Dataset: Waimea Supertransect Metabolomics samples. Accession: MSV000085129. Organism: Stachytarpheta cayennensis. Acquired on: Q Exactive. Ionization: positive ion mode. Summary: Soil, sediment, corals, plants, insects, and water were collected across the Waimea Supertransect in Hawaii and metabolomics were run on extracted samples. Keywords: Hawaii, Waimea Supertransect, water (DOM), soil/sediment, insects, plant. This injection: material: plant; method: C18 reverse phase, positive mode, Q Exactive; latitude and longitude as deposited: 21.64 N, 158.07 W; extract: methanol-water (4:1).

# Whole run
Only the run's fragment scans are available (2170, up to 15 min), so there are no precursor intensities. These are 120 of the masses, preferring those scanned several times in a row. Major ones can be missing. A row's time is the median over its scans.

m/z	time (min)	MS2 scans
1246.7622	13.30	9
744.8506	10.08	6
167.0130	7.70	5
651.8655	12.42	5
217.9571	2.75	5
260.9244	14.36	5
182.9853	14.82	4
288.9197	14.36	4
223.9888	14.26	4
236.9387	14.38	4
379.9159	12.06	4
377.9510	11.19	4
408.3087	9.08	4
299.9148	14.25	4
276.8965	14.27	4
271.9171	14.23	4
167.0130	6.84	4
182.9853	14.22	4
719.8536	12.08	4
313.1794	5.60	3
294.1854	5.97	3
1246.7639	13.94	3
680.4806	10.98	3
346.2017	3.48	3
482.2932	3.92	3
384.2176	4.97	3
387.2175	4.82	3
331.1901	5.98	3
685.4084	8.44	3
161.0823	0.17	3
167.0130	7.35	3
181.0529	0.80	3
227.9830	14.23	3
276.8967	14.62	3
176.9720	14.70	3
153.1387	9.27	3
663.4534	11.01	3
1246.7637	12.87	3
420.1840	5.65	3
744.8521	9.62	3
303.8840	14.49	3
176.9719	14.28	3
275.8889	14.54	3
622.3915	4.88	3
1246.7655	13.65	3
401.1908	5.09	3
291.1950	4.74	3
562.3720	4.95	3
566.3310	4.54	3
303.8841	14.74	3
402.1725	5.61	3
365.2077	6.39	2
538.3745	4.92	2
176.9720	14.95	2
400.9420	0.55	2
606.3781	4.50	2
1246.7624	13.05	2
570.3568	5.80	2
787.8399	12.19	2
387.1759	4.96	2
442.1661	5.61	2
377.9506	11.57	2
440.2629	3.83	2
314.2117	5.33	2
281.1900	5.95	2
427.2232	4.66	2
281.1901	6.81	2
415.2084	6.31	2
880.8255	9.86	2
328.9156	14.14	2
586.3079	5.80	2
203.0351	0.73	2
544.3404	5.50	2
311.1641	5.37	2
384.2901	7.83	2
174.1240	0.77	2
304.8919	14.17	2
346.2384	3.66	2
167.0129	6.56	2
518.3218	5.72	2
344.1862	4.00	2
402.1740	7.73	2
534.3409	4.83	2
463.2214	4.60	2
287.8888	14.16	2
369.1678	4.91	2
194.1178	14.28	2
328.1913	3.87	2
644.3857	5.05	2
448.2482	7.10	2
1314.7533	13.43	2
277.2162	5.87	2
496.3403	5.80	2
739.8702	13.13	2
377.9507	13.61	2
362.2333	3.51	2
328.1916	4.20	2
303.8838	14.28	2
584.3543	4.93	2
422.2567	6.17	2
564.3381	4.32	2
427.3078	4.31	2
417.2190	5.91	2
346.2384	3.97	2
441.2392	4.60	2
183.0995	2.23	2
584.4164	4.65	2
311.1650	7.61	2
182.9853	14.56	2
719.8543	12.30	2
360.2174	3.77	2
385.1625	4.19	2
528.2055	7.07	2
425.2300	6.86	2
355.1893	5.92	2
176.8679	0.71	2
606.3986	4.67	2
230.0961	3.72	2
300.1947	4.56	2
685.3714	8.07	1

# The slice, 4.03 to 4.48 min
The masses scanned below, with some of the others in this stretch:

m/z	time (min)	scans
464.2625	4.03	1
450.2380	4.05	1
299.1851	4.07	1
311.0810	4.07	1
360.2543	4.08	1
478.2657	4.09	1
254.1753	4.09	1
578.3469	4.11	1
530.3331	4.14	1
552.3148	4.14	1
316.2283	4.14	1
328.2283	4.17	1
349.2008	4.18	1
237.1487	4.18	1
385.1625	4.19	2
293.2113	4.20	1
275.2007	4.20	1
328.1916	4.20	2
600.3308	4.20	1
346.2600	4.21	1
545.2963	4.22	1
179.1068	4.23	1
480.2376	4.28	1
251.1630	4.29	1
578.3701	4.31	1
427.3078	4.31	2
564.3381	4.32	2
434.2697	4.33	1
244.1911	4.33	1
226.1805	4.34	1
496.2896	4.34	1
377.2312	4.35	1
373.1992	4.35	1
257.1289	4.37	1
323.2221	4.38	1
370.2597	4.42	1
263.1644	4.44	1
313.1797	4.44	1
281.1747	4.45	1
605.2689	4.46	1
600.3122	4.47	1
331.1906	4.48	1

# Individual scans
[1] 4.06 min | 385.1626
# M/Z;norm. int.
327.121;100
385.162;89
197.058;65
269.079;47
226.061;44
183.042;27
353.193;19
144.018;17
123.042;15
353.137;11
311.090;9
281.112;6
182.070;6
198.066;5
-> Likely formula C20H26O6 ([M+Na]+, ion C20H26NaO6+). (p = 0.96).
Peaks:
  123.042 C5H8NaO2+
  144.018 C7H5NaO2+•
  183.042 C10H8NaO2+
  197.058 C11H10NaO2+
  226.061 C12H11NaO3+•
  269.079 C14H14NaO4+
  311.090 C16H16NaO5+ (loss of C4H10O)
  327.121 C17H20NaO5+ (loss of C3H6O)
  353.137 C19H22NaO5+ (loss of CH4O)
  385.162 C20H26NaO6+ precursor

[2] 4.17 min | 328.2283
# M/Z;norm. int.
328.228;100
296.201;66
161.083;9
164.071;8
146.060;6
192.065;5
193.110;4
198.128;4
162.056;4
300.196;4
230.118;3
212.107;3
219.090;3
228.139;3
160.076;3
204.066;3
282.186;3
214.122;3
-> Tentative composition C21H30NO2+. (p = 0.55).
Peaks:
  146.060 C9H8NO+
  160.076 C10H10NO+
  161.083 C10H11NO+•
  162.056 C9H8NO2+
  164.071 C9H10NO2+
  198.128 C14H16N+
  212.107 C14H14NO+
  214.122 C14H16NO+
  228.139 C15H18NO+
  230.118 C14H16NO2+ (loss of C7H14)
  282.186 C19H24NO+ (loss of C2H6O)
  296.201 C20H26NO+ (loss of CH4O)
  300.196 C19H26NO2+ (loss of C2H4)
  328.228 C21H30NO2+ precursor

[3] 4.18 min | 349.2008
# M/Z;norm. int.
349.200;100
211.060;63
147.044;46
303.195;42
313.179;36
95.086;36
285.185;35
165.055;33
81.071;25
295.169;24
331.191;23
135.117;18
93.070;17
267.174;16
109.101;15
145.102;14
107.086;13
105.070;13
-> Likely formula C20H28O5 ([M+H]+, ion C20H29O5+). (p = 0.91).
Peaks:
  81.071 C6H9+
  93.070 C7H9+
  95.086 C7H11+
  105.070 C8H9+
  107.086 C8H11+
  109.101 C8H13+
  135.117 C10H15+
  145.102 C11H13+
  147.044 C9H7O2+
  165.055 C9H9O3+
  211.060 C10H11O5+
  285.185 C19H25O2+ (loss of CH2O2 + H2O)
  295.169 C20H23O2+ (loss of 3 H2O)
  331.191 C20H27O4+ (loss of H2O)
  349.200 C20H29O5+ precursor

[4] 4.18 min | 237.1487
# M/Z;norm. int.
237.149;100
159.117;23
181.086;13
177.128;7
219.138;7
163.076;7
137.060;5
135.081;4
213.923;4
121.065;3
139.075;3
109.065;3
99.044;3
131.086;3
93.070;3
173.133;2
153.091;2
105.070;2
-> Composition C14H21O3+; not identified further. (p = 1.00).
Peaks:
  93.070 C7H9+
  99.044 C5H7O2+
  105.070 C8H9+
  109.065 C7H9O+
  121.065 C8H9O+
  131.086 C10H11+
  135.081 C9H11O+
  137.060 C8H9O2+
  139.075 C8H11O2+ (loss of C6H10O)
  153.091 C9H13O2+ (loss of C5H8O)
  159.117 C12H15+ (loss of C2H6O3)
  163.076 C10H11O2+ (loss of C4H10O)
  173.133 C13H17+ (loss of CH2O2 + H2O)
  177.128 C12H17O+ (loss of C2H4O2)
  181.086 C10H13O3+ (loss of C4H8)
  219.138 C14H19O2+ (loss of H2O)
  237.149 C14H21O3+ precursor

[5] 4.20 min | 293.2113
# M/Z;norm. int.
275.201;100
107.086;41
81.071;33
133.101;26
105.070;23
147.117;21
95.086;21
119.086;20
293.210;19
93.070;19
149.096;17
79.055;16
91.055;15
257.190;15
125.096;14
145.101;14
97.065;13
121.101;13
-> Composition C18H29O3+; not identified further. (p = 1.00).
Peaks:
  79.055 C6H7+
  81.071 C6H9+
  91.055 C7H7+
  93.070 C7H9+
  95.086 C7H11+
  97.065 C6H9O+
  105.070 C8H9+
  107.086 C8H11+
  119.086 C9H11+
  121.101 C9H13+
  125.096 C8H13O+
  133.101 C10H13+
  145.101 C11H13+
  147.117 C11H15+
  149.096 C10H13O+
  257.190 C18H25O+ (loss of 2 H2O)
  275.201 C18H27O2+ (loss of H2O)
  293.210 C18H29O3+ precursor

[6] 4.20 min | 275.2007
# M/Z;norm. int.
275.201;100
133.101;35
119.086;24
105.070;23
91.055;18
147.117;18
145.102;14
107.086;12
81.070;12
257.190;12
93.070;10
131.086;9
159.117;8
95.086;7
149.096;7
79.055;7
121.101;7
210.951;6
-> Composition C18H27O2+; not identified further. (p = 1.00). Likely class: Fatty Acyls.
Peaks:
  79.055 C6H7+
  81.070 C6H9+
  91.055 C7H7+
  93.070 C7H9+
  95.086 C7H11+
  105.070 C8H9+
  107.086 C8H11+
  119.086 C9H11+
  121.101 C9H13+
  131.086 C10H11+
  133.101 C10H13+
  145.102 C11H13+
  147.117 C11H15+
  149.096 C10H13O+
  159.117 C12H15+
  257.190 C18H25O+ (loss of H2O)
  275.201 C18H27O2+ precursor

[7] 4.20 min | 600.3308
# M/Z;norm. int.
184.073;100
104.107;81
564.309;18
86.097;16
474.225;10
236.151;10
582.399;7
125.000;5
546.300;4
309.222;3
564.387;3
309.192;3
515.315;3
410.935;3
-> Composition C30H51NO9P+; not identified further. (p = 0.94). Likely class: Glycerophospholipids.
Peaks:
  86.097 C5H12N+
  104.107 C5H14NO+
  125.000 C2H6O4P+
  184.073 C5H15NO4P+
  236.151 C10H22NO5+
  474.225 C22H37NO8P+
  546.300 C30H45NO6P+ (loss of 3 H2O)
  564.309 C30H47NO7P+ (loss of 2 H2O)

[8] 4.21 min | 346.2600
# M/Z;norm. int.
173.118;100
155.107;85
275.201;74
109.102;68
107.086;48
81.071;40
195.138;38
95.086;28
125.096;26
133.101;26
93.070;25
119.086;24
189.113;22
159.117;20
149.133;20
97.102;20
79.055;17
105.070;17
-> Likely formula C18H32O5 ([M+NH4]+, ion C18H36NO5+). (p = 0.99).
Peaks:
  79.055 C6H7+
  81.071 C6H9+
  93.070 C7H9+
  95.086 C7H11+
  97.102 C7H13+
  105.070 C8H9+
  107.086 C8H11+
  109.102 C8H13+
  119.086 C9H11+
  125.096 C8H13O+
  133.101 C10H13+
  149.133 C11H17+
  155.107 C9H15O2+
  159.117 C12H15+
  173.118 C9H17O3+
  189.113 C9H17O4+
  275.201 C18H27O2+

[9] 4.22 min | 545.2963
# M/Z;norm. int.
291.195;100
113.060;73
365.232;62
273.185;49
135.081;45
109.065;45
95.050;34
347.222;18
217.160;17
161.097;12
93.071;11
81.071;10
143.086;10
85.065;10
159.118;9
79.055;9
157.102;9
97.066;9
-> Tentative composition C27H45O11+. (p = 0.69).
Peaks:
  79.055 C6H7+
  81.071 C6H9+
  85.065 C5H9O+
  93.071 C7H9+
  95.050 C6H7O+
  97.066 C6H9O+
  109.065 C7H9O+
  113.060 C6H9O2+
  135.081 C9H11O+
  143.086 C11H11+
  157.102 C12H13+
  159.118 C12H15+
  161.097 C11H13O+
  217.160 C15H21O+
  273.185 C18H25O2+
  291.195 C18H27O3+
  347.222 C21H31O4+
  365.232 C21H33O5+

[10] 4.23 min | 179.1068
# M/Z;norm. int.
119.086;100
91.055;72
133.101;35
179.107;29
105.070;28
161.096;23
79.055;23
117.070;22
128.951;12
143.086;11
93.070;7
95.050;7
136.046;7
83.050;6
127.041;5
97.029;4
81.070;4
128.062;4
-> Likely formula C11H14O2 ([M+H]+, ion C11H15O2+). (p = 0.75).
Peaks:
  79.055 C6H7+
  83.050 C5H7O+ (loss of C6H8O)
  91.055 C7H7+ (loss of C4H8O2)
  93.070 C7H9+ (loss of C4H6O2)
  95.050 C6H7O+ (loss of C5H8O)
  97.029 C5H5O2+ (loss of C6H10)
  105.070 C8H9+ (loss of C3H6O2)
  117.070 C9H9+ (loss of C2H6O2)
  119.086 C9H11+ (loss of C2H4O2)
  133.101 C10H13+ (loss of CH2O2)
  143.086 C11H11+ (loss of 2 H2O)
  161.096 C11H13O+ (loss of H2O)
  179.107 C11H15O2+ precursor

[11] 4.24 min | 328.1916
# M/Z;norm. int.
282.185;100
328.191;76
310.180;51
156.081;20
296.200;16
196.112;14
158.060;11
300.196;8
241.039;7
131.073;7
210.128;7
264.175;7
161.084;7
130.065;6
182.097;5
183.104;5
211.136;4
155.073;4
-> Composition C20H26NO3+; not identified further. (p = 0.98).
Peaks:
  130.065 C9H8N+
  156.081 C11H10N+
  158.060 C10H8NO+
  182.097 C13H12N+
  196.112 C14H14N+
  210.128 C15H16N+
  264.175 C19H22N+ (loss of CH2O2 + H2O)
  282.185 C19H24NO+ (loss of CH2O2)
  300.196 C19H26NO2+ (loss of CO)
  310.180 C20H24NO2+ (loss of H2O)
  328.191 C20H26NO3+ precursor

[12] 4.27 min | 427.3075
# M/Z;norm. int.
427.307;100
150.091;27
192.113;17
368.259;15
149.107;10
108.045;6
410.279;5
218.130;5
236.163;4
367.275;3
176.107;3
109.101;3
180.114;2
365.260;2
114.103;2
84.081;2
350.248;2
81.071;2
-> Candidate ion formulas, none certain: C25H39N4O2+, score 0.79. Top candidate: [M+H]+ of C25H38N4O2. Under C25H39N4O2+: assigned product ions: 368.259 C24H34NO2+, 367.275 C24H35N2O+, 365.260 C24H33N2O+, 350.248 C24H32NO+, 218.130 C12H16N3O+, 192.113 C10H14N3O+, 180.114 C9H14N3O+, 176.107 C11H14NO+, 150.091 C9H12NO+, 149.107 C9H13N2+, 114.103 C5H12N3+, 109.101 C8H13+, 108.045 C6H6NO+, 84.081 C5H10N+, 81.071 C6H9+.

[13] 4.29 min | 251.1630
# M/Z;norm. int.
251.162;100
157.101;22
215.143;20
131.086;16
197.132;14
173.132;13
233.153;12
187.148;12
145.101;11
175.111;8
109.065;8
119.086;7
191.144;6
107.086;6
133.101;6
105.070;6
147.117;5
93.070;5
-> Mass differences fit H2O to 233.153, 2 H2O to 215.143, 3 H2O to 197.132, CH2O2 + H2O to 187.148. Fragments with one fitting formula: 173.132 C13H17+, 147.117 C11H15+, 145.101 C11H13+, 133.101 C10H13+, 131.086 C10H11+, 119.086 C9H11+, 109.065 C7H9O+, 107.086 C8H11+, 105.070 C8H9+, 93.070 C7H9+.

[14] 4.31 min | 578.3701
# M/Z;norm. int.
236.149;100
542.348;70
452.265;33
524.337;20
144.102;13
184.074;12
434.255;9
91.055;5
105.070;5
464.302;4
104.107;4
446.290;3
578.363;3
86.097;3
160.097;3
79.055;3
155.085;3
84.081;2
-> A weak lead: LDGTS 22:6;O2, C32H51NO8, [M+H]+. (p = 0.65).
Peaks:
  91.055 C7H7+
  105.070 C8H9+
  144.102 C7H14NO2+
  236.149 C10H22NO5+
  434.255 C24H36NO6+
  452.265 C24H38NO7+
  524.337 C32H46NO5+ (loss of 3 H2O)
  542.348 C32H48NO6+ (loss of 2 H2O)

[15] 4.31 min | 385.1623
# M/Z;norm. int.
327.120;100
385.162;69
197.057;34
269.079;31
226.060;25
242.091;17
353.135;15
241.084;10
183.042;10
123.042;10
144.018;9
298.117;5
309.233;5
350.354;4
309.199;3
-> Likely formula C20H26O6 ([M+Na]+, ion C20H26NaO6+). (p = 0.95).
Peaks:
  123.042 C5H8NaO2+
  183.042 C10H8NaO2+
  197.057 C11H10NaO2+
  226.060 C12H11NaO3+•
  241.084 C13H14NaO3+
  242.091 C13H15NaO3+•
  269.079 C14H14NaO4+
  327.120 C17H20NaO5+ (loss of C3H6O)
  385.162 C20H26NaO6+ precursor

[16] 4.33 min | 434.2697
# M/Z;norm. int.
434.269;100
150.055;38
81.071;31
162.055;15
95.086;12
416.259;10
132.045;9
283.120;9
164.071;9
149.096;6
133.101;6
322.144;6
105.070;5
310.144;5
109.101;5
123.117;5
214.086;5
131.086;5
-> Ion C28H36NO3+; neutral C28H35NO3, RDBE 12; structure open.
Peaks:
  81.071 C6H9+
  95.086 C7H11+
  105.070 C8H9+
  109.101 C8H13+
  123.117 C9H15+
  131.086 C10H11+
  132.045 C8H6NO+
  133.101 C10H13+
  149.096 C10H13O+
  150.055 C8H8NO2+
  162.055 C9H8NO2+
  164.071 C9H10NO2+
  214.086 C13H12NO2+
  283.120 C17H17NO3+•
  310.144 C19H20NO3+
  322.144 C20H20NO3+
  416.259 C28H34NO2+ (loss of H2O)
  434.269 C28H36NO3+ precursor

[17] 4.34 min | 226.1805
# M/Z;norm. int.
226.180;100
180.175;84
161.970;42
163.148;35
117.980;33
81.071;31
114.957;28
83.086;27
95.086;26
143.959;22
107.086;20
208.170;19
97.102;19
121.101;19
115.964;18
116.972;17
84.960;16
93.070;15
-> Tentative composition C13H24NO2+. (p = 0.81).
Peaks:
  81.071 C6H9+
  83.086 C6H11+
  93.070 C7H9+
  95.086 C7H11+
  97.102 C7H13+
  107.086 C8H11+
  121.101 C9H13+
  163.148 C12H19+ (loss of CH5NO2)
  180.175 C12H22N+ (loss of CH2O2)
  208.170 C13H22NO+ (loss of H2O)
  226.180 C13H24NO2+ precursor
Chance of each structure for C13H25NO3 [M+H-H2O]+:
  0.11 13-amino-13-oxotridecanoic acid, NC(=O)CCCCCCCCCCCC(=O)O (in silico)
  0.89 something else

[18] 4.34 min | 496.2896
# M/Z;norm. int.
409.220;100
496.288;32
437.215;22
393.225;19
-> Candidate ion formulas, none certain: C30H42NO3S+, score 0.12.

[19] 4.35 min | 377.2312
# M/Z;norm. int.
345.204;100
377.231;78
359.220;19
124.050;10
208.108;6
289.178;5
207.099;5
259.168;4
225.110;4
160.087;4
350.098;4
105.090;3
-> No annotation.

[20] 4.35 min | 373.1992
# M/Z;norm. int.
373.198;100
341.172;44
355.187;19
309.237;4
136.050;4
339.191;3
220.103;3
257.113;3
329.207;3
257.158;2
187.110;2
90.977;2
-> Tentative composition C20H30NaO5+. (p = 0.89).
Peaks:
  187.110 C11H16NaO+
  341.172 C19H26NaO4+ (loss of CH4O)
  355.187 C20H28NaO4+ (loss of H2O)
  373.198 C20H30NaO5+ precursor

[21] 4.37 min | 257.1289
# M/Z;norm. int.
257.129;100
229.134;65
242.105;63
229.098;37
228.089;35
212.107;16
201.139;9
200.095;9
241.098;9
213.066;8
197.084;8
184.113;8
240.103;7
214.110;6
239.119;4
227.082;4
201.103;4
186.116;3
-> Composition C15H17N2O2+; not identified further. (p = 1.00).
Peaks:
  184.113 C13H14N+ (loss of C2H3NO2)
  197.084 C13H11NO+•
  200.095 C12H12N2O+•
  201.103 C12H13N2O+ (loss of C3H4O)
  201.139 C13H17N2+ (loss of C2O2)
  212.107 C14H14NO+ (loss of CH3NO)
  213.066 C12H9N2O2+ (loss of C3H8)
  227.082 C13H11N2O2+ (loss of C2H6)
  228.089 C13H12N2O2+•
  229.098 C13H13N2O2+ (loss of C2H4)
  229.134 C14H17N2O+ (loss of CO)
  239.119 C15H15N2O+ (loss of H2O)
  240.103 C15H14NO2+ (loss of NH3)
  241.098 C14H13N2O2+ (loss of CH4)
  242.105 C14H14N2O2+•
  257.129 C15H17N2O2+ precursor

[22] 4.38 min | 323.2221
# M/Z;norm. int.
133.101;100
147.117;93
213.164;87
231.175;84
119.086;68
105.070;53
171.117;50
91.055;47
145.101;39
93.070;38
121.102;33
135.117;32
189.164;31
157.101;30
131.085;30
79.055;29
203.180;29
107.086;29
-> Composition C19H31O4+; not identified further. (p = 1.00).
Peaks:
  79.055 C6H7+
  91.055 C7H7+
  93.070 C7H9+
  105.070 C8H9+
  107.086 C8H11+
  119.086 C9H11+
  121.102 C9H13+
  131.085 C10H11+
  133.101 C10H13+
  135.117 C10H15+
  145.101 C11H13+
  147.117 C11H15+
  157.101 C12H13+
  171.117 C13H15+
  189.164 C14H21+
  203.180 C15H23+
  213.164 C16H21+
  231.175 C16H23O+ (loss of C3H8O3)

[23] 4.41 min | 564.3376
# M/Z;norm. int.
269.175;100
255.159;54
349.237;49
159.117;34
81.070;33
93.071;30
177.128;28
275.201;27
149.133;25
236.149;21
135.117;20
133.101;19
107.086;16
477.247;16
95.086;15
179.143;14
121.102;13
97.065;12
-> Composition C27H50NO11+; not identified further. This scan alone may not settle the call. (p = 0.91).
Peaks:
  81.070 C6H9+
  93.071 C7H9+
  95.086 C7H11+
  97.065 C6H9O+
  107.086 C8H11+
  121.102 C9H13+
  133.101 C10H13+
  135.117 C10H15+
  149.133 C11H17+
  159.117 C12H15+
  177.128 C12H17O+
  179.143 C12H19O+
  236.149 C10H22NO5+
  255.159 C14H23O4+
  269.175 C15H25O4+
  275.201 C18H27O2+

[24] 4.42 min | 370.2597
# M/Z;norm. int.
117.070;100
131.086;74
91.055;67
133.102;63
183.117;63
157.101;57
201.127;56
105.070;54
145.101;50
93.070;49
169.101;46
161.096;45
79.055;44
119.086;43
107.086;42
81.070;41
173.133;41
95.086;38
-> Likely formula C20H32O5 ([M+NH4]+, ion C20H36NO5+). (p = 0.98).
Peaks:
  79.055 C6H7+
  81.070 C6H9+
  91.055 C7H7+
  93.070 C7H9+
  95.086 C7H11+
  105.070 C8H9+
  107.086 C8H11+
  117.070 C9H9+
  119.086 C9H11+
  131.086 C10H11+
  133.102 C10H13+
  145.101 C11H13+
  157.101 C12H13+
  161.096 C11H13O+
  169.101 C13H13+
  173.133 C13H17+
  183.117 C14H15+
  201.127 C14H17O+

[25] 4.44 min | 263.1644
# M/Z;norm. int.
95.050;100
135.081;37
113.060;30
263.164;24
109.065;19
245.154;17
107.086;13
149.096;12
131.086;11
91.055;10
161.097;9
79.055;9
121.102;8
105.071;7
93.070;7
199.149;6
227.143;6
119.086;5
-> Composition C16H23O3+; not identified further. (p = 1.00).
Peaks:
  79.055 C6H7+
  91.055 C7H7+
  93.070 C7H9+
  95.050 C6H7O+
  105.071 C8H9+
  107.086 C8H11+
  109.065 C7H9O+
  113.060 C6H9O2+
  119.086 C9H11+
  121.102 C9H13+
  131.086 C10H11+
  135.081 C9H11O+
  149.096 C10H13O+
  161.097 C11H13O+
  199.149 C15H19+ (loss of CH2O2 + H2O)
  227.143 C16H19O+ (loss of 2 H2O)
  245.154 C16H21O2+ (loss of H2O)
  263.164 C16H23O3+ precursor

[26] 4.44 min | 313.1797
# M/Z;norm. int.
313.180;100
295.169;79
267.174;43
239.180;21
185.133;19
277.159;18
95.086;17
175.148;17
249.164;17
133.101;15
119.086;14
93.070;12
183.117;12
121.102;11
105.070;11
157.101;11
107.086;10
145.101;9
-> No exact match. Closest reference: a known compound, CC1(C(=O)O)CCCC2(C)C1CCC13CC(CCC21)C1(CO)OC31 ([M+H-H2O]+ 317.2111), shifted by -4.0313 (-H4). Ion formula C20H25O3+. The link is tentative.
Peaks:
  93.070 C7H9+
  95.086 C7H11+
  105.070 C8H9+
  107.086 C8H11+
  119.086 C9H11+
  121.102 C9H13+
  133.101 C10H13+
  145.101 C11H13+
  157.101 C12H13+
  183.117 C14H15+
  185.133 C14H17+
  239.180 C18H23+ (loss of C2H2O3)
  249.164 C19H21+ (loss of CH2O2 + H2O)
  267.174 C19H23O+ (loss of CH2O2)
  277.159 C20H21O+ (loss of 2 H2O)
  295.169 C20H23O2+ (loss of H2O)
  313.180 C20H25O3+ precursor

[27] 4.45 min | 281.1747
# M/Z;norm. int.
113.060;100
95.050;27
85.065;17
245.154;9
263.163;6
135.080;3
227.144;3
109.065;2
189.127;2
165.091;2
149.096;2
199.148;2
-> Composition C16H25O4+; not identified further. (p = 0.99).
Peaks:
  85.065 C5H9O+
  95.050 C6H7O+
  113.060 C6H9O2+
  245.154 C16H21O2+ (loss of 2 H2O)

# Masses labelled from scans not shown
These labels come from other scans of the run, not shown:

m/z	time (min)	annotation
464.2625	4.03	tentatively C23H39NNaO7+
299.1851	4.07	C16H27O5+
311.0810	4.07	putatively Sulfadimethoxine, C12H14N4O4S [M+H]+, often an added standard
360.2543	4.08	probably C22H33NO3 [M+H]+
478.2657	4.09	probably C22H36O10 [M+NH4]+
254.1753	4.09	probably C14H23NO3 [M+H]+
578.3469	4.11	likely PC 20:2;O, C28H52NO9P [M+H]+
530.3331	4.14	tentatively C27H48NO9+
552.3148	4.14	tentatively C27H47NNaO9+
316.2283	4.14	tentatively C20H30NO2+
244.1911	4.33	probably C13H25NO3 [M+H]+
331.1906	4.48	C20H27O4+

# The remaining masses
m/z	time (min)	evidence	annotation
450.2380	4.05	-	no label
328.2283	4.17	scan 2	tentatively C21H30NO2+
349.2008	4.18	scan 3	probably C20H28O5 [M+H]+
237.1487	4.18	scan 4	C14H21O3+
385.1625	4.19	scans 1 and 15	probably C20H26O6 [M+Na]+
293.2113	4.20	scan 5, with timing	probably [M+H-2H2O]+ of the molecule that gives 346.2600 (C18H32O5)
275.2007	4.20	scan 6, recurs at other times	C18H27O2+ (perhaps background, or a peak's tail)
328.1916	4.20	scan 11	C20H26NO3+
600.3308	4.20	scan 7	C30H51NO9P+
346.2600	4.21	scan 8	probably C18H32O5 [M+NH4]+
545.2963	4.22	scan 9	tentatively C27H45O11+
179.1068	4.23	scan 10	probably C11H14O2 [M+H]+
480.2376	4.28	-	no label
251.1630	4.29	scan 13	no label
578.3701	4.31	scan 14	tentatively LDGTS 22:6;O2, C32H51NO8 [M+H]+
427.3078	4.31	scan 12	no label
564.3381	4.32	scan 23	probably C27H50NO11+
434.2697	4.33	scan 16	C28H36NO3+
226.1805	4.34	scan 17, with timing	probably [M+H-H2O]+ of the molecule that gives 244.1911 (C13H25NO3)
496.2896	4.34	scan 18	no label
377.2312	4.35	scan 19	no label
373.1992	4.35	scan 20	tentatively C20H30NaO5+
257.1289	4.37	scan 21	C15H17N2O2+
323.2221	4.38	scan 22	C19H31O4+
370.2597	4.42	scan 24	probably C20H32O5 [M+NH4]+
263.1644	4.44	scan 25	C16H23O3+
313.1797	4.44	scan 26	C20H25O3+
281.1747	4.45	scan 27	C16H25O4+
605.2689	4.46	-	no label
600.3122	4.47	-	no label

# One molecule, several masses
- At 4.21 min, 2 masses probably come from one molecule, C18H32O5: 346.2600 [M+NH4]+ and 293.2113 [M+H-2H2O]+.
- At 4.33 min, 2 masses probably come from one molecule, C13H25NO3: 244.1911 [M+H]+ and 226.1805 [M+H-H2O]+.